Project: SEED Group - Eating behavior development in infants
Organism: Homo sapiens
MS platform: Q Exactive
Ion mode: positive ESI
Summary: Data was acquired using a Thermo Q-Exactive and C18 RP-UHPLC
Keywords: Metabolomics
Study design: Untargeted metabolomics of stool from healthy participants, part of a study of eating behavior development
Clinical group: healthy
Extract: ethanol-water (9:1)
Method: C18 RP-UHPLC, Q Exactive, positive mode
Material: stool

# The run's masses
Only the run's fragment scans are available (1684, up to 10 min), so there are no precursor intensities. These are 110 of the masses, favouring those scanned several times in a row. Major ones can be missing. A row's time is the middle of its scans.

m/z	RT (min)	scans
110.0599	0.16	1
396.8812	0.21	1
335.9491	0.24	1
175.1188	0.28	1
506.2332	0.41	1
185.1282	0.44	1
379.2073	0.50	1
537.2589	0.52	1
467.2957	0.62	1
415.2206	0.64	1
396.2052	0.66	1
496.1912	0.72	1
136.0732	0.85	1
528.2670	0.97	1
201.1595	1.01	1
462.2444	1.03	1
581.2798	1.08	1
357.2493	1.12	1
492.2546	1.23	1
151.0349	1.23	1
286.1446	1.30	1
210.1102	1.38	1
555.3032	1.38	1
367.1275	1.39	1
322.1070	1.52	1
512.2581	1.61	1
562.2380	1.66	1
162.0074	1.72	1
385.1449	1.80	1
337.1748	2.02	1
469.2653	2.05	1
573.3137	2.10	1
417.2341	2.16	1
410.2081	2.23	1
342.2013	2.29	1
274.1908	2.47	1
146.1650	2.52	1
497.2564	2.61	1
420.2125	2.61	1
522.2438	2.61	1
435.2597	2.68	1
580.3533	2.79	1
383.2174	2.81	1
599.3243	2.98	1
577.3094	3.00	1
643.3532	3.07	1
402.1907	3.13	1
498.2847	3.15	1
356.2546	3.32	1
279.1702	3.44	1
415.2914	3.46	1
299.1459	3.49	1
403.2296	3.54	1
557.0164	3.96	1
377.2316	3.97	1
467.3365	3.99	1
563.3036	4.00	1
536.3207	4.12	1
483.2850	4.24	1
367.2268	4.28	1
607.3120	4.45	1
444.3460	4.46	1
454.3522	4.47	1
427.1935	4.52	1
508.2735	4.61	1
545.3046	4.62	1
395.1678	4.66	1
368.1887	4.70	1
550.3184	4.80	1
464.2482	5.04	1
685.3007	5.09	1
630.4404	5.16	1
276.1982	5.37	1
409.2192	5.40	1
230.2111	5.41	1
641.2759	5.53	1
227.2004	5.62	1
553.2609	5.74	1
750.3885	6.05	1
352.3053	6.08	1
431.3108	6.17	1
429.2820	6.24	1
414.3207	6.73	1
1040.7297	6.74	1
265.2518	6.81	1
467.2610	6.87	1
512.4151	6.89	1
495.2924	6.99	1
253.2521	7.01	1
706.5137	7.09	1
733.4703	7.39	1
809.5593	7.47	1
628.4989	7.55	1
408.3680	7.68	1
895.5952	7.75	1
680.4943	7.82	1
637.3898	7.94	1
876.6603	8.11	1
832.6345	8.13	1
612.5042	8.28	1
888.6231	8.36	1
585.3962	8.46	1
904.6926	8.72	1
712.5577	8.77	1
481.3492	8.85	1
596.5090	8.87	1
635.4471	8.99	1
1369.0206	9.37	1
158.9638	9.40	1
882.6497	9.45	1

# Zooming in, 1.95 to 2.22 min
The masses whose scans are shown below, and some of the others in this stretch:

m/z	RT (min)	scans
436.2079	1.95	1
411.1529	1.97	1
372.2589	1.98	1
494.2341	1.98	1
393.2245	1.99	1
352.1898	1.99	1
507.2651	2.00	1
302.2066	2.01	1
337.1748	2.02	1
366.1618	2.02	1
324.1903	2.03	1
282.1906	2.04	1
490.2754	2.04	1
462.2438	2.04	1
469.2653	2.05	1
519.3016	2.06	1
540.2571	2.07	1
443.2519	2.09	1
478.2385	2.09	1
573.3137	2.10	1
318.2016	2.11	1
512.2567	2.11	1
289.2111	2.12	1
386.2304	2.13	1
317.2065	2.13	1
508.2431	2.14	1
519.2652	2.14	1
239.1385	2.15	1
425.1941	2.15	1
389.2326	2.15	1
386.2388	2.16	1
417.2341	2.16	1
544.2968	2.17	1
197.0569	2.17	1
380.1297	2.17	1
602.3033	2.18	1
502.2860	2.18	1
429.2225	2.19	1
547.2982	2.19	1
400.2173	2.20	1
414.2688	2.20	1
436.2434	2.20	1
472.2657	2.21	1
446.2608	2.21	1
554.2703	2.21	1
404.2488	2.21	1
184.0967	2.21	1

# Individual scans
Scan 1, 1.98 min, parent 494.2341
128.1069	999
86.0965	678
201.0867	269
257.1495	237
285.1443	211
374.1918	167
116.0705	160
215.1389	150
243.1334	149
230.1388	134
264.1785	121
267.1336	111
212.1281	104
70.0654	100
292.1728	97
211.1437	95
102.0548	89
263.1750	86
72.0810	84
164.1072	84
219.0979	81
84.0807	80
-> Small ions: 164.1072 C10H14NO+, 128.1069 C7H14NO+, 116.0705 C5H10NO2+, 102.0548 C4H8NO2+, 86.0965 C5H12N+, 84.0807 C5H10N+, 72.0810 C4H10N+, 70.0654 C4H8N+. Formula: undetermined. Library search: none.

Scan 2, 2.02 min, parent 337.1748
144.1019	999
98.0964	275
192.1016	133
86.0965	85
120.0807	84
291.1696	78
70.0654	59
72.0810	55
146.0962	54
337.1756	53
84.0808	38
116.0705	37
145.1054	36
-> C17H25N2O5+; most likely C17H24N2O5 as [M+H]+. No structure assigned. (p = 0.99). Class: Carboxylic acids and derivatives.
Annotated peaks:
  337.1756 = precursor
  291.1696 = C16H23N2O3+
  192.1016 = C11H14NO2+
  146.0962 = C10H12N+
  144.1019 = C7H14NO2+
  120.0807 = C8H10N+
  98.0964 = C6H12N+
  86.0965 = C5H12N+
  72.0810 = C4H10N+
  70.0654 = C4H8N+

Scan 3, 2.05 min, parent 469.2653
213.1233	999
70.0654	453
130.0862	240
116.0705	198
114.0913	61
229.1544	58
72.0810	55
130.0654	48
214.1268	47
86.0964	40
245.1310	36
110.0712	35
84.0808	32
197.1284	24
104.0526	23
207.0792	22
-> The ion is C22H37N4O7+. (p = 0.95).
Annotated peaks:
  229.1544 = C11H21N2O3+
  213.1233 = C10H17N2O3+
  130.0862 = C6H12NO2+
  130.0654 = C9H8N+
  116.0705 = C5H10NO2+
  114.0913 = C6H12NO+
  86.0964 = C5H12N+
  72.0810 = C4H10N+
  70.0654 = C4H8N+

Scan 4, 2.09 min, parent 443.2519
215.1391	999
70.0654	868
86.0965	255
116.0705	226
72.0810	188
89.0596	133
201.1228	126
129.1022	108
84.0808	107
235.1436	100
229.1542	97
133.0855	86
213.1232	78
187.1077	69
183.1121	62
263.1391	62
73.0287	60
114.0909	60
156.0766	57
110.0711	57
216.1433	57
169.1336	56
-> C20H35N4O7+; most likely C20H34N4O7 as [M+H]+. No structure assigned. (p = 0.97).
Annotated peaks:
  263.1391 = C14H19N2O3+
  235.1436 = C13H19N2O2+
  229.1542 = C11H21N2O3+
  215.1391 = C10H19N2O3+
  213.1232 = C10H17N2O3+
  201.1228 = C9H17N2O3+
  187.1077 = C8H15N2O3+
  183.1121 = C9H15N2O2+
  169.1336 = C9H17N2O+
  156.0766 = C6H10N3O2+
  129.1022 = C6H13N2O+
  116.0705 = C5H10NO2+
  114.0909 = C6H12NO+
  110.0711 = C5H8N3+
  89.0596 = C4H9O2+
  86.0965 = C5H12N+
  84.0808 = C5H10N+
  73.0287 = C3H5O2+
  72.0810 = C4H10N+
  70.0654 = C4H8N+

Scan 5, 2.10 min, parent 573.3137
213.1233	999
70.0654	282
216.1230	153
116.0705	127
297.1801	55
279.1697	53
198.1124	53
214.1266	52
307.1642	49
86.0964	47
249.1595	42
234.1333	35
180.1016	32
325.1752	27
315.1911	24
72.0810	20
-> Best ion formula, uncertain: C26H45N4O10+. (p = 0.88).
Annotated peaks:
  307.1642 = C16H23N2O4+
  297.1801 = C15H25N2O4+
  279.1697 = C15H23N2O3+
  249.1595 = C14H21N2O2+
  216.1230 = C10H18NO4+
  213.1233 = C10H17N2O3+
  198.1124 = C10H16NO3+
  116.0705 = C5H10NO2+
  86.0964 = C5H12N+
  70.0654 = C4H8N+

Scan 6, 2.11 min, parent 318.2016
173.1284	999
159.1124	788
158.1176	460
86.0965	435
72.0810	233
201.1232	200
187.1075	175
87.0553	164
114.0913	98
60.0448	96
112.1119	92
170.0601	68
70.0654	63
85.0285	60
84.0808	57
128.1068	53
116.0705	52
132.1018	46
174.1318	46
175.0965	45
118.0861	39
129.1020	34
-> C14H28N3O5+; most likely C14H27N3O5 as [M+H]+. No structure assigned. (p = 0.97). Class: Carboxylic acids and derivatives.
Ranked candidates for C14H27N3O5 [M+H]+:
  Ser-Val-Ile, CCC(C)C(NC(=O)C(NC(=O)C(N)CO)C(C)C)C(=O)O (0.20)
  Ser-Val-Leu, CC(C)CC(NC(=O)C(NC(=O)C(N)CO)C(C)C)C(=O)O (0.15)
  Ser-Leu-Val, CC(C)CC(NC(=O)C(N)CO)C(=O)NC(C(=O)O)C(C)C (0.07)
  none of these (0.58)
Annotated peaks:
  201.1232 = C9H17N2O3+
  187.1075 = C8H15N2O3+
  175.0965 = C8H15O4+
  173.1284 = C8H17N2O2+
  170.0601 = C11H8NO+
  159.1124 = C7H15N2O2+
  158.1176 = C8H16NO2+
  132.1018 = C6H14NO2+
  128.1068 = C7H14NO+
  116.0705 = C5H10NO2+
  114.0913 = C6H12NO+
  112.1119 = C7H14N+
  87.0553 = C3H7N2O+
  86.0965 = C5H12N+
  85.0285 = C4H5O2+
  84.0808 = C5H10N+
  72.0810 = C4H10N+
  70.0654 = C4H8N+
  60.0448 = C2H6NO+

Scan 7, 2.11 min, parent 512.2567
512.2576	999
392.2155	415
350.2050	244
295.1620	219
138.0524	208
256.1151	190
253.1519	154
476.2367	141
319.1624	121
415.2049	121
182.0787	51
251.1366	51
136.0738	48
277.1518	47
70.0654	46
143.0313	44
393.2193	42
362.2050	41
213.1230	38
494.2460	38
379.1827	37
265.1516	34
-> C22H39N3NaO9+; most likely C22H39N3O9 as [M+Na]+. No structure assigned. (p = 0.97). Class: Carboxylic acids and derivatives.
Annotated peaks:
  512.2576 = precursor
  494.2460 = C22H37N3NaO8+
  415.2049 = C17H32N2NaO8+
  392.2155 = C18H31N3NaO5+
  379.1827 = C17H28N2NaO6+
  362.2050 = C17H29N3NaO4+
  350.2050 = C16H29N3NaO4+
  319.1624 = C15H24N2NaO4+
  295.1620 = C13H24N2NaO4+
  277.1518 = C13H22N2NaO3+
  265.1516 = C12H22N2NaO3+
  253.1519 = C11H22N2NaO3+
  251.1366 = C11H20N2NaO3+
  213.1230 = C10H17N2O3+
  182.0787 = C7H13NNaO3+
  143.0313 = C4H8NaO4+
  138.0524 = C5H9NNaO2+
  136.0738 = C6H11NNaO+
  70.0654 = C4H8N+

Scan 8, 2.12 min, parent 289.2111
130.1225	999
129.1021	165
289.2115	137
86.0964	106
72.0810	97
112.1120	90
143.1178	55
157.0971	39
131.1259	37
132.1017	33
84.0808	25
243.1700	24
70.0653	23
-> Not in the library, but it fragments like ValylIsoleucine (CCC(C)C(NC(=O)C(N)C(C)C)C(=O)O) offset by +58.0419 = +C3H6O. (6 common, 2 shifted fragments) Ion C14H29N2O4+, neutral C14H28N2O4. Treat the relationship as a lead only.
Annotated peaks:
  289.2115 = precursor
  132.1017 = C6H14NO2+
  130.1225 = C7H16NO+
  129.1021 = C6H13N2O+
  86.0964 = C5H12N+
  84.0808 = C5H10N+
  72.0810 = C4H10N+
  70.0653 = C4H8N+

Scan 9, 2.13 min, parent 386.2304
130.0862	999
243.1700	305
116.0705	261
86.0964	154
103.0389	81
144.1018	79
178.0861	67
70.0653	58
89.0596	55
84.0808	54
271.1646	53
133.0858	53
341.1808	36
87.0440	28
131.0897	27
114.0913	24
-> C18H32N3O6+; most likely C18H31N3O6 as [M+H]+. No structure assigned. (p = 0.95). Class: Carboxylic acids and derivatives.
Annotated peaks:
  271.1646 = C13H23N2O4+
  243.1700 = C12H23N2O3+
  178.0861 = C10H12NO2+
  144.1018 = C7H14NO2+
  130.0862 = C6H12NO2+
  116.0705 = C5H10NO2+
  103.0389 = C4H7O3+
  89.0596 = C4H9O2+
  86.0964 = C5H12N+
  84.0808 = C5H10N+
  70.0653 = C4H8N+

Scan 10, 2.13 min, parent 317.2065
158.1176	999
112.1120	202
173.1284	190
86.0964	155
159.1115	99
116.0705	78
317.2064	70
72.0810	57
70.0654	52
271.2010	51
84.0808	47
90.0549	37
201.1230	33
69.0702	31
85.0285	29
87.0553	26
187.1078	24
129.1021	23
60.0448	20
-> C15H29N2O5+; most likely C15H28N2O5 as [M+H]+. No structure assigned. (p = 0.98). Class: Carboxylic acids and derivatives.
Annotated peaks:
  317.2064 = precursor
  271.2010 = C14H27N2O3+
  173.1284 = C8H17N2O2+
  158.1176 = C8H16NO2+
  116.0705 = C5H10NO2+
  112.1120 = C7H14N+
  86.0964 = C5H12N+
  84.0808 = C5H10N+
  72.0810 = C4H10N+
  70.0654 = C4H8N+

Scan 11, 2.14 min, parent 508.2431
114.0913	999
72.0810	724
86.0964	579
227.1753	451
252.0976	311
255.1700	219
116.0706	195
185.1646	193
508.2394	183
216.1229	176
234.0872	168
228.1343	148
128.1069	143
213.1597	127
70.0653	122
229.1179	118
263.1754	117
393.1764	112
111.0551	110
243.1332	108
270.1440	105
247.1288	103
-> Small ions: 128.1069 C7H14NO+, 116.0706 C5H10NO2+, 114.0913 C6H12NO+, 111.0551 C5H7N2O+, 86.0964 C5H12N+, 72.0810 C4H10N+, 70.0653 C4H8N+. Ranked ion formulas (unconfirmed): C28H34N3O6+, score 0.16. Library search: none.

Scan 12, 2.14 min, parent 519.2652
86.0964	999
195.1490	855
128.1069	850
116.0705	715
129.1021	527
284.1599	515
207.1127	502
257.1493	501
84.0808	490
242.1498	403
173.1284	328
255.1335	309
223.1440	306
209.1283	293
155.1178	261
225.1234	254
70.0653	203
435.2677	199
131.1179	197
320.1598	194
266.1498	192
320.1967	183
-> Best ion formula, uncertain: C22H39N4O10+. Another ion of the same compound would help confirm this. (p = 0.74).
Annotated peaks:
  435.2677 = C20H39N2O8+
  320.1967 = C17H26N3O3+
  284.1599 = C13H22N3O4+
  266.1498 = C13H20N3O3+
  257.1493 = C12H21N2O4+
  255.1335 = C12H19N2O4+
  242.1498 = C11H20N3O3+
  225.1234 = C11H17N2O3+
  223.1440 = C12H19N2O2+
  209.1283 = C11H17N2O2+
  207.1127 = C11H15N2O2+
  195.1490 = C11H19N2O+
  173.1284 = C8H17N2O2+
  155.1178 = C8H15N2O+
  131.1179 = C6H15N2O+
  129.1021 = C6H13N2O+
  128.1069 = C7H14NO+
  116.0705 = C5H10NO2+
  86.0964 = C5H12N+
  84.0808 = C5H10N+
  70.0653 = C4H8N+

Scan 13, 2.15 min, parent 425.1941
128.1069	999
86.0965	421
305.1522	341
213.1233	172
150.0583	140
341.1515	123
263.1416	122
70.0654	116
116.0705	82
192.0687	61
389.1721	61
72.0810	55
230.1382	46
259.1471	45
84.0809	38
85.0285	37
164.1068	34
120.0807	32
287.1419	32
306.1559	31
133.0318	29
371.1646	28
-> C17H33N2O8S+; most likely C17H32N2O8S as [M+H]+. No structure assigned. (p = 0.74).
Annotated peaks:
  389.1721 = C17H29N2O6S+
  341.1515 = C16H25N2O4S+
  305.1522 = C13H25N2O4S+
  263.1416 = C11H23N2O3S+
  259.1471 = C12H23N2O2S+
  230.1382 = C11H20NO4+
  213.1233 = C10H17N2O3+
  192.0687 = C7H14NO3S+
  150.0583 = C5H12NO2S+
  128.1069 = C7H14NO+
  116.0705 = C5H10NO2+
  86.0965 = C5H12N+
  72.0810 = C4H10N+
  70.0654 = C4H8N+

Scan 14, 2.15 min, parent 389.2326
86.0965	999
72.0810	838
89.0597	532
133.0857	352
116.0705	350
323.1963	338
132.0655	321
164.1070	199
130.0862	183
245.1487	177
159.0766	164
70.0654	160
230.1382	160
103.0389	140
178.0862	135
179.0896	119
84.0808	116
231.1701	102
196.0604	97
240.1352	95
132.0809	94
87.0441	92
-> Small ions: 164.1070 C10H14NO+, 159.0766 C6H11N2O3+, 132.0809 C9H10N+, 132.0655 C5H10NO3+, 130.0862 C6H12NO2+, 116.0705 C5H10NO2+, 103.0389 C4H7O3+, 89.0597 C4H9O2+, 87.0441 C4H7O2+, 86.0965 C5H12N+, 84.0808 C5H10N+, 72.0810 C4H10N+, 70.0654 C4H8N+. Formula: undetermined. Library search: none.

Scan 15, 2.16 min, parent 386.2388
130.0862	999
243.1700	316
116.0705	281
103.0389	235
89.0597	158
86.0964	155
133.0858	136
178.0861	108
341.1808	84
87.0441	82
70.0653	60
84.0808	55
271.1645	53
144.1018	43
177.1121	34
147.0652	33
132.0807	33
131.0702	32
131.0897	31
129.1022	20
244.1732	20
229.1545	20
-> The ion is C16H36NO9+. This scan alone may not settle the call. (p = 0.94).
Annotated peaks:
  341.1808 = C14H29O9+
  178.0861 = C10H12NO2+
  103.0389 = C4H7O3+
  89.0597 = C4H9O2+
  87.0441 = C4H7O2+

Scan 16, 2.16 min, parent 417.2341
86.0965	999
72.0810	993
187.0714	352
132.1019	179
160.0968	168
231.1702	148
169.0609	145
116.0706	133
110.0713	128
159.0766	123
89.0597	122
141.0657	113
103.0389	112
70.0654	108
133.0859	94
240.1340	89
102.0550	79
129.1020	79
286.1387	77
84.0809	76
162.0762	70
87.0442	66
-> C18H33N4O7+; most likely C18H32N4O7 as [M+H]+. No structure assigned. (p = 0.96).
Annotated peaks:
  286.1387 = C12H20N3O5+
  240.1340 = C11H18N3O3+
  231.1702 = C11H23N2O3+
  187.0714 = C7H11N2O4+
  169.0609 = C7H9N2O3+
  162.0762 = C6H12NO4+
  160.0968 = C7H14NO3+
  159.0766 = C6H11N2O3+
  141.0657 = C6H9N2O2+
  132.1019 = C6H14NO2+
  129.1020 = C6H13N2O+
  116.0706 = C5H10NO2+
  110.0713 = C5H8N3+
  103.0389 = C4H7O3+
  102.0550 = C4H8NO2+
  89.0597 = C4H9O2+
  87.0442 = C4H7O2+
  86.0965 = C5H12N+
  84.0809 = C5H10N+
  72.0810 = C4H10N+
  70.0654 = C4H8N+

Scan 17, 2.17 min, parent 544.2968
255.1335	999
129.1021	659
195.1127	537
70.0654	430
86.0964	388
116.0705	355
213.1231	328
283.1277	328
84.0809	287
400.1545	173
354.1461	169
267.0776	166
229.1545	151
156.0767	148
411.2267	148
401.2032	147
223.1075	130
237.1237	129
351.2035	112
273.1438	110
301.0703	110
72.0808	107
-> Small ions: 156.0767 C6H10N3O2+, 129.1021 C6H13N2O+, 116.0705 C5H10NO2+, 86.0964 C5H12N+, 84.0809 C5H10N+, 72.0808 C4H10N+, 70.0654 C4H8N+. Ranked ion formulas (unconfirmed): C24H42N5O9+, score 0.13. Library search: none.

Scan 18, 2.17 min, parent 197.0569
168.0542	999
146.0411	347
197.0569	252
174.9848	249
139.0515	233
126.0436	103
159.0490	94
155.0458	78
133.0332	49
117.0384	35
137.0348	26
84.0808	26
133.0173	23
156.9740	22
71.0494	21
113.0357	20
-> Best ion formula, uncertain: C11H10NaO2+. Another ion of the same compound would help confirm this. (p = 0.87).
Annotated peaks:
  197.0569 = precursor
  168.0542 = C10H9NaO+•
  155.0458 = C9H8NaO+

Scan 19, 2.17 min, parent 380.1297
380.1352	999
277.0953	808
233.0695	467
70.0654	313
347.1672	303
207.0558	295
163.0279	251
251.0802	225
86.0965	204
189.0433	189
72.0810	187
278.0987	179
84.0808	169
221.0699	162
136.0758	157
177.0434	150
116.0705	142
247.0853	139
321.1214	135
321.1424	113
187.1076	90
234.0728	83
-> Likely metal adduct ion. (p = 0.52)

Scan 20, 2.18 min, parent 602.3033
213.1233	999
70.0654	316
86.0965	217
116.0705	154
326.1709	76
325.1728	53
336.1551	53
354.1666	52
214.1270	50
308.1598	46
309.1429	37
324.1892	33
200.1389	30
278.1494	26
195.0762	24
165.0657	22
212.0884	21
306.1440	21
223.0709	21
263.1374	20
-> Small ions: 116.0705 C5H10NO2+, 86.0965 C5H12N+, 70.0654 C4H8N+. Formula: undetermined. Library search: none.

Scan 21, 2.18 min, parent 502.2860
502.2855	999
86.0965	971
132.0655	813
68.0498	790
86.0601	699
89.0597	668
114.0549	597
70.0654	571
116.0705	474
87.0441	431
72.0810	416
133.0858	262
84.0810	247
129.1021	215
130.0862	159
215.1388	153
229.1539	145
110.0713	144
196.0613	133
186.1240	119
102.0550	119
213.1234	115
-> Best ion formula, uncertain: C21H44NO12+. (p = 0.70).
Annotated peaks:
  502.2855 = precursor
  196.0613 = C9H10NO4+
  132.0655 = C5H10NO3+
  130.0862 = C6H12NO2+
  116.0705 = C5H10NO2+
  114.0549 = C5H8NO2+
  102.0550 = C4H8NO2+
  89.0597 = C4H9O2+
  87.0441 = C4H7O2+
  86.0965 = C5H12N+
  86.0601 = C4H8NO+
  84.0810 = C5H10N+
  72.0810 = C4H10N+
  70.0654 = C4H8N+
  68.0498 = C4H6N+

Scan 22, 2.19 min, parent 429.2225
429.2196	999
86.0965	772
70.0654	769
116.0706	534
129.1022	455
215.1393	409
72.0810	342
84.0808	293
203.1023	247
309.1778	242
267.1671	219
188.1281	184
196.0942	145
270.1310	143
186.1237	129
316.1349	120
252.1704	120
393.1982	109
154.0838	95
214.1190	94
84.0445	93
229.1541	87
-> C18H34N2NaO8+; most likely C18H34N2O8 as [M+Na]+. No structure assigned. This scan alone may not settle the call. (p = 0.83).
Annotated peaks:
  429.2196 = precursor
  316.1349 = C12H23NNaO7+
  309.1778 = C14H26N2NaO4+
  270.1310 = C11H21NNaO5+
  267.1671 = C12H24N2NaO3+
  229.1541 = C11H21N2O3+
  215.1393 = C10H19N2O3+
  203.1023 = C8H15N2O4+
  196.0942 = C8H15NNaO3+
  188.1281 = C9H18NO3+
  154.0838 = C6H13NNaO2+
  129.1022 = C6H13N2O+
  116.0706 = C5H10NO2+
  86.0965 = C5H12N+
  84.0808 = C5H10N+
  84.0445 = C4H6NO+
  72.0810 = C4H10N+
  70.0654 = C4H8N+

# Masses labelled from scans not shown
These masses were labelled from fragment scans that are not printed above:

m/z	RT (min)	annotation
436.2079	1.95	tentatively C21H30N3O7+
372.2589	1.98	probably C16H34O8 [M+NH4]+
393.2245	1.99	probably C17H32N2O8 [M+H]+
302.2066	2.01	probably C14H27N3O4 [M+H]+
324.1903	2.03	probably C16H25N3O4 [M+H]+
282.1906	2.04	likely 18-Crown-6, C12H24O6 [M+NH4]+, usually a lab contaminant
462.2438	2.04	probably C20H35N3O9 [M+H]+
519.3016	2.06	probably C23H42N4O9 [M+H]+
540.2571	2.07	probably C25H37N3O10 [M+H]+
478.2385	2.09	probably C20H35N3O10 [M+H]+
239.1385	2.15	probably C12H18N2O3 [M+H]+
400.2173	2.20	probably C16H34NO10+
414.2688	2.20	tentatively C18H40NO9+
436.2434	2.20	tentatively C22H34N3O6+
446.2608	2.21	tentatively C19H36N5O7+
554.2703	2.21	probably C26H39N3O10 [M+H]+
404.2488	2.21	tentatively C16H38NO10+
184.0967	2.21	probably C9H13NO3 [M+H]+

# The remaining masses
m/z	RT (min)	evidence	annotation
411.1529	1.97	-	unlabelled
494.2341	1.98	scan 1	unlabelled
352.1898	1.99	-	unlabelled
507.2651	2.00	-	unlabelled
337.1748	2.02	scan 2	probably C17H24N2O5 [M+H]+
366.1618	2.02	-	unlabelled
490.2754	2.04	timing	probably [M+H]+ of the molecule that gives 512.2567 (C22H39N3O9)
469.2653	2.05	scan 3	C22H37N4O7+
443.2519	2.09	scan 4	probably C20H34N4O7 [M+H]+
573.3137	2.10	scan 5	tentatively C26H45N4O10+
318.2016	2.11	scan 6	probably C14H27N3O5 [M+H]+
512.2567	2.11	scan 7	probably C22H39N3O9 [M+Na]+
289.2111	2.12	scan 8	C14H29N2O4+
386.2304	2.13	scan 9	probably C18H31N3O6 [M+H]+
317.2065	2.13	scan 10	probably C15H28N2O5 [M+H]+
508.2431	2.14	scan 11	unlabelled
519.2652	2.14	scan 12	tentatively C22H39N4O10+
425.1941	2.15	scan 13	probably C17H32N2O8S [M+H]+
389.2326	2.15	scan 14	unlabelled
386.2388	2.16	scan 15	probably C16H36NO9+
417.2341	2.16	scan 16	probably C18H32N4O7 [M+H]+
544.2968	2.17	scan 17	unlabelled
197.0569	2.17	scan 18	tentatively C11H10NaO2+
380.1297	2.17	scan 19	probably a metal adduct ion
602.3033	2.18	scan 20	unlabelled
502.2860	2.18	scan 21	tentatively C21H44NO12+
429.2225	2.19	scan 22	probably C18H34N2O8 [M+Na]+
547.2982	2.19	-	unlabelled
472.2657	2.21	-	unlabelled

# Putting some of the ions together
- At 2.11 min, 2 masses probably come from one molecule, C22H39N3O9: 512.2567 [M+Na]+ and 490.2754 [M+H]+.